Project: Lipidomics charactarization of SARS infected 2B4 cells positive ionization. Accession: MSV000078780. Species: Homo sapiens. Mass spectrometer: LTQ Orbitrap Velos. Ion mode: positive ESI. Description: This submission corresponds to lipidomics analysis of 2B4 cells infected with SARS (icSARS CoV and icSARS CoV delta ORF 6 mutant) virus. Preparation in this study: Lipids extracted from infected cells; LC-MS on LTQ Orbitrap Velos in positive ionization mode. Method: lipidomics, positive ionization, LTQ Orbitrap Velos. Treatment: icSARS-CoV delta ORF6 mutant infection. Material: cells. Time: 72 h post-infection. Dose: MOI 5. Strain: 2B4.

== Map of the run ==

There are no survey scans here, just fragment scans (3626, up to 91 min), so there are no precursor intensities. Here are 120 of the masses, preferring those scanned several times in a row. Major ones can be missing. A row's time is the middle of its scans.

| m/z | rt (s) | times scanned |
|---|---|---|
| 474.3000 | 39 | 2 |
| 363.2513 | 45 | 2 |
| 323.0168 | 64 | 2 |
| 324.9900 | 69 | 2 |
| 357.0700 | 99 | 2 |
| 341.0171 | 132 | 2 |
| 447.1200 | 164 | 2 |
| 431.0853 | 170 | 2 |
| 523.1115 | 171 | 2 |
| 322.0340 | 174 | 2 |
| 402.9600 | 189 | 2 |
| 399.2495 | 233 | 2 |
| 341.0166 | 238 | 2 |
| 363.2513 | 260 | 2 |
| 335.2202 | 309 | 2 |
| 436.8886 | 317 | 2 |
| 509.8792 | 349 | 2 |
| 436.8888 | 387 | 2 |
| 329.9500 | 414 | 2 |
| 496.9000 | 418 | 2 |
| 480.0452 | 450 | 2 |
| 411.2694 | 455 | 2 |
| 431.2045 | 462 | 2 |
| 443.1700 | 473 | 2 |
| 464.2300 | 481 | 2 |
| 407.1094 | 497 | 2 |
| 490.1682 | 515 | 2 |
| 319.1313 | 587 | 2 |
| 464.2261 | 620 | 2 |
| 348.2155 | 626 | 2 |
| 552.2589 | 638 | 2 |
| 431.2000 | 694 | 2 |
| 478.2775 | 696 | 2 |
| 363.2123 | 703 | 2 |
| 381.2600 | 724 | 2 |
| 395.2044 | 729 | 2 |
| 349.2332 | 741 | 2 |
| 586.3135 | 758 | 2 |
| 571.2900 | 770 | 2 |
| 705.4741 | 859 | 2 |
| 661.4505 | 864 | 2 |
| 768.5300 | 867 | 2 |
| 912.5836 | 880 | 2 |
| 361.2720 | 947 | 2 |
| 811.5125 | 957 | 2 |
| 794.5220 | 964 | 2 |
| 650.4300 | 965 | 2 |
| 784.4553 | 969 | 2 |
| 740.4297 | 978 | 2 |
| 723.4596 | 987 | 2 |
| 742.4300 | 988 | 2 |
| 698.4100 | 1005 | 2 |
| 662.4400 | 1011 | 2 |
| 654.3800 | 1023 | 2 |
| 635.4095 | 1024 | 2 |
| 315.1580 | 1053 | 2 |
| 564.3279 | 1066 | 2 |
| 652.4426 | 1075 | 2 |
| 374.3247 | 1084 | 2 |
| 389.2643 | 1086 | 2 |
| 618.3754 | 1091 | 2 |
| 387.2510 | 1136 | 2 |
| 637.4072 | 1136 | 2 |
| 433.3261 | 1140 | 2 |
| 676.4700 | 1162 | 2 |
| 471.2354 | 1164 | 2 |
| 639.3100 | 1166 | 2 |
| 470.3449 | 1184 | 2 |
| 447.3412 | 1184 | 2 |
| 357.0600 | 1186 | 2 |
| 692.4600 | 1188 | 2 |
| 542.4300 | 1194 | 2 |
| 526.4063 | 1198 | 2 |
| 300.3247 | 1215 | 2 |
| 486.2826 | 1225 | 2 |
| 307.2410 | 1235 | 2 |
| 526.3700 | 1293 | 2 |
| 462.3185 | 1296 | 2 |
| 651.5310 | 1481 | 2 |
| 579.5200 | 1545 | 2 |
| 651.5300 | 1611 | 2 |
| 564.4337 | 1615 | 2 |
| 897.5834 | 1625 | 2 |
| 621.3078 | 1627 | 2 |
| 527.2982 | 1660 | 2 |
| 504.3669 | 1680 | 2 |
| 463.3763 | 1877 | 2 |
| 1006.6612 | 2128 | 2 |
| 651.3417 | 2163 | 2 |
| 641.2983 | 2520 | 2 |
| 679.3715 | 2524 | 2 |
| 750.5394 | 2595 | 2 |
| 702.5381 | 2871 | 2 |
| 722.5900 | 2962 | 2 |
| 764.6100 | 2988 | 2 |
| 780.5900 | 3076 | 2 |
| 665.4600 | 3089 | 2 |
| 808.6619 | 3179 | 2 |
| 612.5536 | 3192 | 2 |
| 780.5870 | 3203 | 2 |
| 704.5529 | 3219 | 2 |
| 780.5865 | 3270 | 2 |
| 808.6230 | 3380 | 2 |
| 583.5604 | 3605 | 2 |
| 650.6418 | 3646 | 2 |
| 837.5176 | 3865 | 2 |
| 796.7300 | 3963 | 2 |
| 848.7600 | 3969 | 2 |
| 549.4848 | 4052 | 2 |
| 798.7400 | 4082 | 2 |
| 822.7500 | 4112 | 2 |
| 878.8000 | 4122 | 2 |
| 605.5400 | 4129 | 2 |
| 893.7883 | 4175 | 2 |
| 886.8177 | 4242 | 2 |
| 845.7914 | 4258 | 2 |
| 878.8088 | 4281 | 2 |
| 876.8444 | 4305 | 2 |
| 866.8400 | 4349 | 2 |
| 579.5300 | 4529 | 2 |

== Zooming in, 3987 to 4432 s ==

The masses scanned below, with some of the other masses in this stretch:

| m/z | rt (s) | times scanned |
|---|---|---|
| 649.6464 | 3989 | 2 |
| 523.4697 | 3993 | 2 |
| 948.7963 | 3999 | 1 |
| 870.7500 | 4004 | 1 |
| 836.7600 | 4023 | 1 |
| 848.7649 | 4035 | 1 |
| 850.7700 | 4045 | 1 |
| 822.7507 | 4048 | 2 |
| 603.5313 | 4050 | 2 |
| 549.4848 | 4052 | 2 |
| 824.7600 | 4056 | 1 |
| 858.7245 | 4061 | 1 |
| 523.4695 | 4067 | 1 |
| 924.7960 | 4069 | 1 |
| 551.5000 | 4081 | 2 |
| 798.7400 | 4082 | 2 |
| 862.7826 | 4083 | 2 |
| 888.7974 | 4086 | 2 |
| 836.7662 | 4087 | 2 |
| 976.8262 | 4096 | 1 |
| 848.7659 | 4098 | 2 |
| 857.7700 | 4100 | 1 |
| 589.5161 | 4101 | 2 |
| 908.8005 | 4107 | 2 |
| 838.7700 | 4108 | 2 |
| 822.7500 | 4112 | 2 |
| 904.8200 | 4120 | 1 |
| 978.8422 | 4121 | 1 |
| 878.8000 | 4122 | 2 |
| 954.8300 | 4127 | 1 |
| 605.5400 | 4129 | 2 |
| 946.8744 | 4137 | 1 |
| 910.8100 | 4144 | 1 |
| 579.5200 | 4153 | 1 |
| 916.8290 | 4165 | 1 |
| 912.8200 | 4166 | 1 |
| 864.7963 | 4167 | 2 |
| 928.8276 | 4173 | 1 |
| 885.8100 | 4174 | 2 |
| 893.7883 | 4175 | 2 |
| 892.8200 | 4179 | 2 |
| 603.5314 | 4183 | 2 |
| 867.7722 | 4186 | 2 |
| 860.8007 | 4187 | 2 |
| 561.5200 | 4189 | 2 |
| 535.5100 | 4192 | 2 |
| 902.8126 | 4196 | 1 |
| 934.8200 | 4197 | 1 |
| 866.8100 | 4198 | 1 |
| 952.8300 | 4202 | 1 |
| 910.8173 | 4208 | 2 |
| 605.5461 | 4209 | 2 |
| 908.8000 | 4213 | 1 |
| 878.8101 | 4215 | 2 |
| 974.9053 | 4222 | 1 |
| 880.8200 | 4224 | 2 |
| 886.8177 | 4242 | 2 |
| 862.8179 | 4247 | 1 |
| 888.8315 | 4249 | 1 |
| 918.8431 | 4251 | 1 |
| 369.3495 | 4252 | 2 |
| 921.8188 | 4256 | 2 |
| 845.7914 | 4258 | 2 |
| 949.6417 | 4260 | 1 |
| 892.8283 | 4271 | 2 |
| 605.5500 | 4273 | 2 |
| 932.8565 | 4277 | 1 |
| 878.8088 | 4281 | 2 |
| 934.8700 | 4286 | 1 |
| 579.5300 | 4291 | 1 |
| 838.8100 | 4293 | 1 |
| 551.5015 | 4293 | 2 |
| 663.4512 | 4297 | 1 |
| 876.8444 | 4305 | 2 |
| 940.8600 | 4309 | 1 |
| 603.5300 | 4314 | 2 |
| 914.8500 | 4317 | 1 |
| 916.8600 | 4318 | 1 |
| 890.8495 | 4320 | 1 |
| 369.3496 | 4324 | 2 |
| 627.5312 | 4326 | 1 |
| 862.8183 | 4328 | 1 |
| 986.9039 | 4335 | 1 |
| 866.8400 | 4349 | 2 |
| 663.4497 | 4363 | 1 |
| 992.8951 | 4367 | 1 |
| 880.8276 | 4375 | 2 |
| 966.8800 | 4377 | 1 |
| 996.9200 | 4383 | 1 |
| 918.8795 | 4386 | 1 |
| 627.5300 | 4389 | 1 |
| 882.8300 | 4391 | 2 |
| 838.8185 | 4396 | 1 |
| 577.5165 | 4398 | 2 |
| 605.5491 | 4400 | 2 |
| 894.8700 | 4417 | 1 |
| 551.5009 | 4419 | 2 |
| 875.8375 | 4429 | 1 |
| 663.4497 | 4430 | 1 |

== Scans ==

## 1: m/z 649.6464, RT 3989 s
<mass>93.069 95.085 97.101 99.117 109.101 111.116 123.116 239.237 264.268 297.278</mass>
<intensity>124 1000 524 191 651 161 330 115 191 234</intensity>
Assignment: Formula candidates: C43H85O3+, score 0.86. If right, neutral C43H84O3, [M+H]+. Assuming C43H85O3+: fragments: 297.278 C19H37O2+, 239.237 C16H31O+, 123.116 C9H15+, 111.116 C8H15+, 109.101 C8H13+, 99.117 C7H15+, 97.101 C7H13+, 95.085 C7H11+, 93.069 C7H9+.

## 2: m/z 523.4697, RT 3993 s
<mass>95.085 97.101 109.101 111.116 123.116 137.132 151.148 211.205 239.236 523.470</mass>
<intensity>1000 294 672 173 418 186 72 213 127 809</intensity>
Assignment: Tentative composition C33H63O4+.
Fragment ions: 95.085 C7H11+ | 97.101 C7H13+ | 109.101 C8H13+ | 111.116 C8H15+ | 123.116 C9H15+ | 137.132 C10H17+ | 151.148 C11H19+ | 211.205 C14H27O+ | 239.236 C16H31O+ | 523.470 precursor

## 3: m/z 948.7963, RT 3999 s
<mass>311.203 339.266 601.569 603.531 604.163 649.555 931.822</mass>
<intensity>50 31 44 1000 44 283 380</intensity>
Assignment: Tentative composition C61H106NO6+.
Fragment ions: 601.569 C44H73+ | 603.531 C39H71O4+ | 649.555 C44H73O3+

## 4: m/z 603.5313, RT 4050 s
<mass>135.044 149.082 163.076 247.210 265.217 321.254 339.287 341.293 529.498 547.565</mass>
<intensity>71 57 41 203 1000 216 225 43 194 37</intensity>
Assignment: Tentative composition C39H71O4+. A better scan would help confirm this.

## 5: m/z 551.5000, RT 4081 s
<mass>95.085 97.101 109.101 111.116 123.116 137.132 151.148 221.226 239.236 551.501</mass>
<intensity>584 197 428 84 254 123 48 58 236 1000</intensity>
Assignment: Ion formula C35H67O4+; adduct and structure open. Estimated probability 1.00.
Fragment ions: 95.085 C7H11+ | 97.101 C7H13+ | 109.101 C8H13+ | 111.116 C8H15+ | 123.116 C9H15+ | 137.132 C10H17+ | 151.148 C11H19+ | 221.226 C16H29+ | 239.236 C16H31O+ | 551.501 precursor

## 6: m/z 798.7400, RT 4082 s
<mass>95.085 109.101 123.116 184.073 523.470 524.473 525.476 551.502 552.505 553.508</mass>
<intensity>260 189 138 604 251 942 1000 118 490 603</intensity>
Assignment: Low-mass fragments fit 123.116 C9H15+, 109.101 C8H13+, 95.085 C7H11+.

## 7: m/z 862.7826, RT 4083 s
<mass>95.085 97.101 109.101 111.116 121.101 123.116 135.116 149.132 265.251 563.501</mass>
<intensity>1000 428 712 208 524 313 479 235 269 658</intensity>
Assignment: Lipid: TG 51:2 (C54H100O6, [M+NH4]+).
Fragment ions: 95.085 C7H11+ | 97.101 C7H13+ | 109.101 C8H13+ | 111.116 C8H15+ | 121.101 C9H13+ | 123.116 C9H15+ | 135.116 C10H15+ | 149.132 C11H17+ | 265.251 C18H33O+ | 563.501 C36H67O4+

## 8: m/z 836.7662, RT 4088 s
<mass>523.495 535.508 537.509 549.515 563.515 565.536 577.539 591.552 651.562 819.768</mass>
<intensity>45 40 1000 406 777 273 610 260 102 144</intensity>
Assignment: Tentative composition C52H102NO6+. A better scan would help confirm this.

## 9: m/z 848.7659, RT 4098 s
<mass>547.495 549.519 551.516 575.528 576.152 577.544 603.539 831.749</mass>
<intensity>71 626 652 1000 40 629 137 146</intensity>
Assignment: Ion formula C53H102NO6+; adduct and structure open. A better scan would help confirm this.

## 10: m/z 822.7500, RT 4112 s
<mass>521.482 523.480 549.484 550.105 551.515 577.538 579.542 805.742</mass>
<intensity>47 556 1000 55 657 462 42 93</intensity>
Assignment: Ion formula C51H100NO6+; adduct and structure open. A better scan would help confirm this.

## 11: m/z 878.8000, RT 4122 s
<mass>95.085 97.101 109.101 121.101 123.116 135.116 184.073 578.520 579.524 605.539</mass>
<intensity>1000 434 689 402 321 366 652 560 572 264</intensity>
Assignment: Low-mass fragments fit 135.116 C10H15+, 123.116 C9H15+, 121.101 C9H13+, 109.101 C8H13+, 97.101 C7H13+, 95.085 C7H11+.

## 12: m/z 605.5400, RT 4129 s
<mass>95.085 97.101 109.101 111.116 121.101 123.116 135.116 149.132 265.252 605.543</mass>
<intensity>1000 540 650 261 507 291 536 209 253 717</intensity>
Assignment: Low-mass fragments fit 149.132 C11H17+, 135.116 C10H15+, 123.116 C9H15+, 121.101 C9H13+, 111.116 C8H15+, 109.101 C8H13+, 97.101 C7H13+, 95.085 C7H11+.

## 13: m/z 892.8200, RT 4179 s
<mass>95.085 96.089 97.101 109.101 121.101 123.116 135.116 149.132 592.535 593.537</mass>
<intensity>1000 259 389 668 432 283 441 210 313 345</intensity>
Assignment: Low-mass fragments fit 149.132 C11H17+, 135.116 C10H15+, 123.116 C9H15+, 121.101 C9H13+, 109.101 C8H13+, 97.101 C7H13+, 95.085 C7H11+.

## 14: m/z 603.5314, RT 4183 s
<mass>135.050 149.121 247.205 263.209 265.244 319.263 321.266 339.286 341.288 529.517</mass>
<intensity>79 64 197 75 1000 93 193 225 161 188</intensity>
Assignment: Tentative composition C39H71O4+.

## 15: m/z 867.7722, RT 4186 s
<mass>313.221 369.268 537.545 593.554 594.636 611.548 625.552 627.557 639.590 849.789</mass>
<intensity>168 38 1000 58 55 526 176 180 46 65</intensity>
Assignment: Tentative composition C57H103O5+. A better scan would help confirm this.

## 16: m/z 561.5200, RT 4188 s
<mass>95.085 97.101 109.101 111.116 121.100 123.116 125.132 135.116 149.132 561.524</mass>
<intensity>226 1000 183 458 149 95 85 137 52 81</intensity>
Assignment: Formula candidates: C37H69O3+, score 0.62. Assuming C37H69O3+: fragment formulas: 149.132 C11H17+, 135.116 C10H15+, 125.132 C9H17+, 123.116 C9H15+, 121.100 C9H13+, 111.116 C8H15+, 109.101 C8H13+, 97.101 C7H13+, 95.085 C7H11+.

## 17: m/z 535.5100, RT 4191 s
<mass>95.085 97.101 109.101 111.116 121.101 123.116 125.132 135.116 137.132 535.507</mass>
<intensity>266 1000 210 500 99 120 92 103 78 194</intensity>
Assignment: Low-mass fragments fit 137.132 C10H17+, 135.116 C10H15+, 125.132 C9H17+, 123.116 C9H15+, 121.101 C9H13+, 111.116 C8H15+, 109.101 C8H13+, 97.101 C7H13+, 95.085 C7H11+.

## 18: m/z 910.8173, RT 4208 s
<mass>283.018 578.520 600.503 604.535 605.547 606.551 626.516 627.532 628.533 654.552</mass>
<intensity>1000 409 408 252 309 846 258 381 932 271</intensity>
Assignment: Tentative composition C59H108NO5+. A better scan would help confirm this.

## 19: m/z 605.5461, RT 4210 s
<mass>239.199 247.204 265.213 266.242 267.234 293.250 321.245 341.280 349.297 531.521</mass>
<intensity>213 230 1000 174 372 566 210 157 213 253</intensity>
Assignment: Tentative composition C39H73O4+. A better scan would help confirm this.

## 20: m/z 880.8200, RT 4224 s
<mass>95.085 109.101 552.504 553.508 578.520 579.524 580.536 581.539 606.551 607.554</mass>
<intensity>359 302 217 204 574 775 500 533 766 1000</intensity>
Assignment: Tentative composition C55H108NO6+. The selected precursor is its M+2 isotope peak.

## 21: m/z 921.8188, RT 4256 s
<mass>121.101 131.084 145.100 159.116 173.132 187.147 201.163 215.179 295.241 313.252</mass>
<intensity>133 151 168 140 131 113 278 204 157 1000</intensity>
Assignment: Low-mass fragments fit 173.132 C13H17+, 159.116 C12H15+, 145.100 C11H13+, 121.101 C9H13+.

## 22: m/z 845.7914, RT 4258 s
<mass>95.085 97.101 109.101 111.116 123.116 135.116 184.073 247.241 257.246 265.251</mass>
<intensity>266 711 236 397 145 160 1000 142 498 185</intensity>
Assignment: Low-mass fragments fit 135.116 C10H15+, 123.116 C9H15+, 111.116 C8H15+, 109.101 C8H13+, 97.101 C7H13+, 95.085 C7H11+.

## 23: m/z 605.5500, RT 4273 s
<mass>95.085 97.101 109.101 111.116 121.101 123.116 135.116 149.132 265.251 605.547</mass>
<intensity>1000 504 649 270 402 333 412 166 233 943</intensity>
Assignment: Ion formula C39H73O4+; adduct and structure open. Estimated probability 1.00. Class: Glycerolipids.
Fragment ions: 95.085 C7H11+ | 97.101 C7H13+ | 109.101 C8H13+ | 111.116 C8H15+ | 121.101 C9H13+ | 123.116 C9H15+ | 135.116 C10H15+ | 149.132 C11H17+ | 265.251 C18H33O+ | 605.547 precursor

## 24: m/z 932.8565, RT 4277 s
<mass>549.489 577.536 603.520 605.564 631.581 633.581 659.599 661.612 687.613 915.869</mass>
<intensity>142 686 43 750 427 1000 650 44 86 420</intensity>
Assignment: Level 3: TG 56:2 | C59H110O6 | [M+NH4]+.
Fragment ions: 633.581 C41H77O4+ | 661.612 C43H81O4+

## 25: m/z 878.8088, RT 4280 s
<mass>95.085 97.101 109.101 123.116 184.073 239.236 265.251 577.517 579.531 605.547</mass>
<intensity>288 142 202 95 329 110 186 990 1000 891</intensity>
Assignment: Lipid: TG 52:1 (C55H104O6, [M+NH4]+).
Fragment ions: 95.085 C7H11+ | 97.101 C7H13+ | 109.101 C8H13+ | 123.116 C9H15+ | 239.236 C16H31O+ | 265.251 C18H33O+ | 577.517 C37H69O4+ | 579.531 C37H71O4+ | 605.547 C39H73O4+

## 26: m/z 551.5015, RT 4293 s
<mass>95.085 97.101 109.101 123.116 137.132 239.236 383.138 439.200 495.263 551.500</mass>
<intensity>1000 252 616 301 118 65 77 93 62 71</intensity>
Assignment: Ion formula C35H67O4+; adduct and structure open. Estimated probability 1.00.
Fragment ions: 95.085 C7H11+ | 97.101 C7H13+ | 109.101 C8H13+ | 123.116 C9H15+ | 137.132 C10H17+ | 239.236 C16H31O+ | 551.500 precursor

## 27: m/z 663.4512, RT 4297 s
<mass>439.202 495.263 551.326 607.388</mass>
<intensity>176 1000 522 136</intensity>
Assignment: Tris(2,4-di-tert-butylphenyl)phosphate, C42H63O4P, [M+H]+, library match (level 2). SMILES CC(C)(C)c1ccc(OP(=O)(Oc2ccc(C(C)(C)C)cc2C(C)(C)C)Oc2ccc(C(C)(C)C)cc2C(C)(C)C)c(C(C)(C)C)c1.
Fragment ions: 439.202 C26H32O4P+ | 495.263 C30H40O4P+ loss of C12H24 | 551.326 C34H48O4P+ loss of C8H16 | 607.388 C38H56O4P+ loss of C4H8

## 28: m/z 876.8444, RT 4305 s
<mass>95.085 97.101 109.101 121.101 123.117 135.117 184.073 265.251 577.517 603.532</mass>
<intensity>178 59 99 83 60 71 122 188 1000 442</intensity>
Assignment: Low-mass fragments fit 135.117 C10H15+, 123.117 C9H15+, 121.101 C9H13+, 109.101 C8H13+, 97.101 C7H13+, 95.085 C7H11+.

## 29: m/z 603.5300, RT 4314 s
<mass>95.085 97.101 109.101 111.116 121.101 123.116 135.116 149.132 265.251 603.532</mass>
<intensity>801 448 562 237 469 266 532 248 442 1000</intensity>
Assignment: Ion C39H71O4+, likely [M+H-H2O]+ of C39H72O5; structure open. Estimated probability 0.96. Class: Glycerolipids.
Fragment ions: 95.085 C7H11+ | 97.101 C7H13+ | 109.101 C8H13+ | 111.116 C8H15+ | 121.101 C9H13+ | 123.116 C9H15+ | 135.116 C10H15+ | 149.132 C11H17+ | 265.251 C18H33O+ | 603.532 precursor

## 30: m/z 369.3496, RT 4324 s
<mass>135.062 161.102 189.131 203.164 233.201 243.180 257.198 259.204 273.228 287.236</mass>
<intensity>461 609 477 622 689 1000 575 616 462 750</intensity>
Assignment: Ion formula C27H45+; adduct and structure open. A better scan would help confirm this. Much of the strong signal is not assigned to this ion.

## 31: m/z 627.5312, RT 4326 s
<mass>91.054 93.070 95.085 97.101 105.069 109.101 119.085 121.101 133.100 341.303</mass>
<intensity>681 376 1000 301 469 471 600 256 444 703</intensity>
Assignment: Ion C41H71O4+, likely [M+H-H2O]+ of C41H72O5; structure open. Estimated probability 0.93. Class: Glycerolipids.
Fragment ions: 91.054 C7H7+ | 93.070 C7H9+ | 95.085 C7H11+ | 97.101 C7H13+ | 105.069 C8H9+ | 109.101 C8H13+ | 119.085 C9H11+ | 121.101 C9H13+ | 133.100 C10H13+ | 341.303 C21H41O3+

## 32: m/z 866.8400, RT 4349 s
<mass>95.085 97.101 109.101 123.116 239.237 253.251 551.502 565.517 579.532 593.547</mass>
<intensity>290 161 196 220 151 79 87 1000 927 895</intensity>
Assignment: Tentative composition C55H110NO5+.

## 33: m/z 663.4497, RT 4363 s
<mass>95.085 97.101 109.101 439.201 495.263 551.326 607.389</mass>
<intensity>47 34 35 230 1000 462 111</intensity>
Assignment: Tris(2,4-di-tert-butylphenyl)phosphate, C42H63O4P, [M+H]+, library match (level 2). SMILES c1cc(C(C)(C)C)cc(C(C)(C)C)c1OP(=O)(Oc1ccc(C(C)(C)C)cc1C(C)(C)C)Oc1ccc(C(C)(C)C)cc1C(C)(C)C. Compound class: Organic acids and derivatives > Organic phosphoric acids and derivatives.
Fragment ions: 439.201 C26H32O4P+ | 495.263 C30H40O4P+ loss of C12H24 | 551.326 C34H48O4P+ loss of C8H16 | 607.389 C38H56O4P+ loss of C4H8

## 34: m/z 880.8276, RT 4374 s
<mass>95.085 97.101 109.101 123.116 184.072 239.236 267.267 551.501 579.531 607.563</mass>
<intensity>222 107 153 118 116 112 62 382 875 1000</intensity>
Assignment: Level 3: TG 52:0 | C55H106O6 | [M+NH4]+.
Fragment ions: 95.085 C7H11+ | 97.101 C7H13+ | 109.101 C8H13+ | 123.116 C9H15+ | 239.236 C16H31O+ | 267.267 C18H35O+ | 551.501 C35H67O4+ | 579.531 C37H71O4+ | 607.563 C39H75O4+

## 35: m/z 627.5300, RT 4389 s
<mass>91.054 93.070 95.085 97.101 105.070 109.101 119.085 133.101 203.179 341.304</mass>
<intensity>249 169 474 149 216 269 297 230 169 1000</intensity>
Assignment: Ion C41H71O4+, likely [M+H-H2O]+ of C41H72O5; structure open. Estimated probability 0.95.
Fragment ions: 91.054 C7H7+ | 93.070 C7H9+ | 95.085 C7H11+ | 97.101 C7H13+ | 105.070 C8H9+ | 109.101 C8H13+ | 119.085 C9H11+ | 133.101 C10H13+ | 203.179 C15H23+ | 341.304 C21H41O3+

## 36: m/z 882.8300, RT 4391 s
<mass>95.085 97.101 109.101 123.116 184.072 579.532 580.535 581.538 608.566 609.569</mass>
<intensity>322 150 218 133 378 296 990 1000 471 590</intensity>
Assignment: Low-mass fragments fit 123.116 C9H15+, 109.101 C8H13+, 97.101 C7H13+, 95.085 C7H11+.

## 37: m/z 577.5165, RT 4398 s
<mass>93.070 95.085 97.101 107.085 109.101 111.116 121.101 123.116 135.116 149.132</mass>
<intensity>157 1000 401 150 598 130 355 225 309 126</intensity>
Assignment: Ion formula C37H69O4+; adduct and structure open. Estimated probability 1.00.
Fragment ions: 93.070 C7H9+ | 95.085 C7H11+ | 97.101 C7H13+ | 107.085 C8H11+ | 109.101 C8H13+ | 111.116 C8H15+ | 121.101 C9H13+ | 123.116 C9H15+ | 135.116 C10H15+ | 149.132 C11H17+

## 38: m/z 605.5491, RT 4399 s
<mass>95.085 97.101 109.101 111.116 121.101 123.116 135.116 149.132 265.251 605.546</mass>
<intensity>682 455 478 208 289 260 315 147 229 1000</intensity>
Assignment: Ion formula C39H73O4+; adduct and structure open. Estimated probability 1.00. Class: Glycerolipids.
Fragment ions: 95.085 C7H11+ | 97.101 C7H13+ | 109.101 C8H13+ | 111.116 C8H15+ | 121.101 C9H13+ | 123.116 C9H15+ | 135.116 C10H15+ | 149.132 C11H17+ | 265.251 C18H33O+ | 605.546 precursor

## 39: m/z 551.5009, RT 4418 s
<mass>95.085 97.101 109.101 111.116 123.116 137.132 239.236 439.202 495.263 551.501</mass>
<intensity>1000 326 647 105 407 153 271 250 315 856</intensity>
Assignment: Ion formula C35H67O4+; adduct and structure open. Estimated probability 1.00. Class: Glycerolipids.
Fragment ions: 95.085 C7H11+ | 97.101 C7H13+ | 109.101 C8H13+ | 111.116 C8H15+ | 123.116 C9H15+ | 137.132 C10H17+ | 239.236 C16H31O+ | 551.501 precursor

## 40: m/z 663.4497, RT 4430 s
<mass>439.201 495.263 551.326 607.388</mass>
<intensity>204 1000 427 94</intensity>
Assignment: [M+H]+ of Tris(2,4-di-tert-butylphenyl)phosphate (C42H63O4P); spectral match. CC(C)(C)c1ccc(OP(=O)(Oc2ccc(C(C)(C)C)cc2C(C)(C)C)Oc2ccc(C(C)(C)C)cc2C(C)(C)C)c(C(C)(C)C)c1. Belongs to Organic acids and derivatives / Organic phosphoric acids and derivatives.
Fragment ions: 439.201 C26H32O4P+ | 495.263 C30H40O4P+ loss of C12H24 | 551.326 C34H48O4P+ loss of C8H16 | 607.388 C38H56O4P+ loss of C4H8

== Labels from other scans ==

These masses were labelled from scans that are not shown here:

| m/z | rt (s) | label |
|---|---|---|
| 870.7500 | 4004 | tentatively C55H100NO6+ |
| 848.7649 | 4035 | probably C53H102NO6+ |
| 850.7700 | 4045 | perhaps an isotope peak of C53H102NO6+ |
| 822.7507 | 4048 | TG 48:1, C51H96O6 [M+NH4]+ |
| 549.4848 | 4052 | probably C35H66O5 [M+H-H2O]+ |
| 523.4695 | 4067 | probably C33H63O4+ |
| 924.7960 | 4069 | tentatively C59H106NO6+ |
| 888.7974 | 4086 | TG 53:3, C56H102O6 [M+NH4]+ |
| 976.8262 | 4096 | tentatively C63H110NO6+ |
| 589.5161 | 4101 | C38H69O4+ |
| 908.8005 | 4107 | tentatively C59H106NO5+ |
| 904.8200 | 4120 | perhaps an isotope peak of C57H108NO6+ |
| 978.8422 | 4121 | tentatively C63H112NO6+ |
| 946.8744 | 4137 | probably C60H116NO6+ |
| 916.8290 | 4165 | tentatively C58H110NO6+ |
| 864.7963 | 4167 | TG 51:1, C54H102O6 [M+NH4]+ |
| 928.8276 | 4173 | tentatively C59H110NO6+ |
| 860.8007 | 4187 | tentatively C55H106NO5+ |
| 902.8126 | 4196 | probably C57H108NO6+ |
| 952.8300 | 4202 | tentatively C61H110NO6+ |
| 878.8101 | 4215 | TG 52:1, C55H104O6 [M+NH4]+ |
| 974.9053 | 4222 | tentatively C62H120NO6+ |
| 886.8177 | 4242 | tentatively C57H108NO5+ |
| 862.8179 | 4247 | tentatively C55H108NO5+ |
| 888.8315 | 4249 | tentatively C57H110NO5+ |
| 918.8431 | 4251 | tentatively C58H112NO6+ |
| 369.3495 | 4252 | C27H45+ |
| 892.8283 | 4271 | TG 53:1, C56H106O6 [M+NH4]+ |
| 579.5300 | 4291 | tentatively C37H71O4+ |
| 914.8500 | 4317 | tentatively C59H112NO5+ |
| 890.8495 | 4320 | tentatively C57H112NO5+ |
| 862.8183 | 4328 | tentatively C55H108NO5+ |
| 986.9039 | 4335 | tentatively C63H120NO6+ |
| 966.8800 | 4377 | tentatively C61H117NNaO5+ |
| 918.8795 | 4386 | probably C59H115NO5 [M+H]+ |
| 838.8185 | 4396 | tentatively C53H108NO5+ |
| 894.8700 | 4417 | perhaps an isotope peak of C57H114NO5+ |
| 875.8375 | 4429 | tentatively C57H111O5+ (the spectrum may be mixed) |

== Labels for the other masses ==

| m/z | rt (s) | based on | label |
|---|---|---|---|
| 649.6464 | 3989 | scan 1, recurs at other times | unassigned (perhaps background, or a peak's tail) |
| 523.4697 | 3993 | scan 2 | tentatively C33H63O4+ |
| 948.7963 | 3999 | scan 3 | tentatively C61H106NO6+ |
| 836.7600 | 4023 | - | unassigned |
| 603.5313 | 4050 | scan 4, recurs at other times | tentatively C39H71O4+ (perhaps background, or a peak's tail) |
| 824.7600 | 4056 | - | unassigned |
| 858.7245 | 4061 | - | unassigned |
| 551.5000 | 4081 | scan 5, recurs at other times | C35H67O4+ (perhaps background, or a peak's tail) |
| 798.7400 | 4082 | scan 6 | unassigned |
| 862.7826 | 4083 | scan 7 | TG 51:2, C54H100O6 [M+NH4]+ |
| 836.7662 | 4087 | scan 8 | tentatively C52H102NO6+ |
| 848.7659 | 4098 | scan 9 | probably C53H102NO6+ |
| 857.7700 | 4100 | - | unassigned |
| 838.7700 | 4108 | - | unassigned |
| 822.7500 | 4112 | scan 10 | probably C51H100NO6+ |
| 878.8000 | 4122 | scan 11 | unassigned |
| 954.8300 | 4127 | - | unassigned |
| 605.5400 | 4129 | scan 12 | unassigned |
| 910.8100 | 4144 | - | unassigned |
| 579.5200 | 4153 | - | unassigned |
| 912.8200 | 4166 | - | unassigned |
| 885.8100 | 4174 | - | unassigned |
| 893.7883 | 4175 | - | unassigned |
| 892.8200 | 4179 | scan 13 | unassigned |
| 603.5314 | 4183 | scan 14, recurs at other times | tentatively C39H71O4+ (perhaps background, or a peak's tail) |
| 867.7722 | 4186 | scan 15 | tentatively C57H103O5+ |
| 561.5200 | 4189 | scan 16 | unassigned |
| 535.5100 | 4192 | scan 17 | unassigned |
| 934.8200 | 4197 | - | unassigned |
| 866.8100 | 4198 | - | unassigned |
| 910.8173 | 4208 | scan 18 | tentatively C59H108NO5+ |
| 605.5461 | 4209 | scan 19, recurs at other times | tentatively C39H73O4+ (perhaps background, or a peak's tail) |
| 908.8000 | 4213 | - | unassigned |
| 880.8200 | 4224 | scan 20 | perhaps an isotope peak of C55H108NO6+ |
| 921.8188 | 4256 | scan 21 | unassigned |
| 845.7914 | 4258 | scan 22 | unassigned |
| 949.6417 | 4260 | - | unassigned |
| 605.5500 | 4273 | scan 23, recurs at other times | C39H73O4+ (perhaps background, or a peak's tail) |
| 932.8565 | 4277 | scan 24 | TG 56:2, C59H110O6 [M+NH4]+ |
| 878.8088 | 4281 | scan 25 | TG 52:1, C55H104O6 [M+NH4]+ |
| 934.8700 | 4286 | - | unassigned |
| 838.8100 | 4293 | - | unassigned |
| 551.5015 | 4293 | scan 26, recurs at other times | C35H67O4+ (perhaps background, or a peak's tail) |
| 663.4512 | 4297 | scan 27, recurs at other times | putatively Tris(2,4-di-tert-butylphenyl)phosphate, C42H63O4P [M+H]+, usually a lab contaminant (perhaps background, or a peak's tail) |
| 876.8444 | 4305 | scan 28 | unassigned |
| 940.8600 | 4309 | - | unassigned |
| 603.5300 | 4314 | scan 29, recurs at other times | probably C39H72O5 [M+H-H2O]+ (perhaps background, or a peak's tail) |
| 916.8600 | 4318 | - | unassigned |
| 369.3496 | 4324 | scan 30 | probably C27H45+ (the spectrum may be mixed) |
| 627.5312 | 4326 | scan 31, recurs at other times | probably C41H72O5 [M+H-H2O]+ (perhaps background, or a peak's tail) |
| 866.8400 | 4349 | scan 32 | perhaps an isotope peak of C55H110NO5+ |
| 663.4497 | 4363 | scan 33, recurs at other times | putatively Tris(2,4-di-tert-butylphenyl)phosphate, C42H63O4P [M+H]+, usually a lab contaminant (perhaps background, or a peak's tail) |
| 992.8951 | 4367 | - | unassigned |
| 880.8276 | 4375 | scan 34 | TG 52:0, C55H106O6 [M+NH4]+ |
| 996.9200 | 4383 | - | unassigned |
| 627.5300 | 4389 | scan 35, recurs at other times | probably C41H72O5 [M+H-H2O]+ (perhaps background, or a peak's tail) |
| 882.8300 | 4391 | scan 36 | unassigned |
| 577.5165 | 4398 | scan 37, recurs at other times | C37H69O4+ (perhaps background, or a peak's tail) |
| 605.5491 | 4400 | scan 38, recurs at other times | C39H73O4+ (perhaps background, or a peak's tail) |
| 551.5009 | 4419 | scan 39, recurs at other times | C35H67O4+ (perhaps background, or a peak's tail) |
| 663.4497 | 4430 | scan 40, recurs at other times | putatively Tris(2,4-di-tert-butylphenyl)phosphate, C42H63O4P [M+H]+, usually a lab contaminant (perhaps background, or a peak's tail) |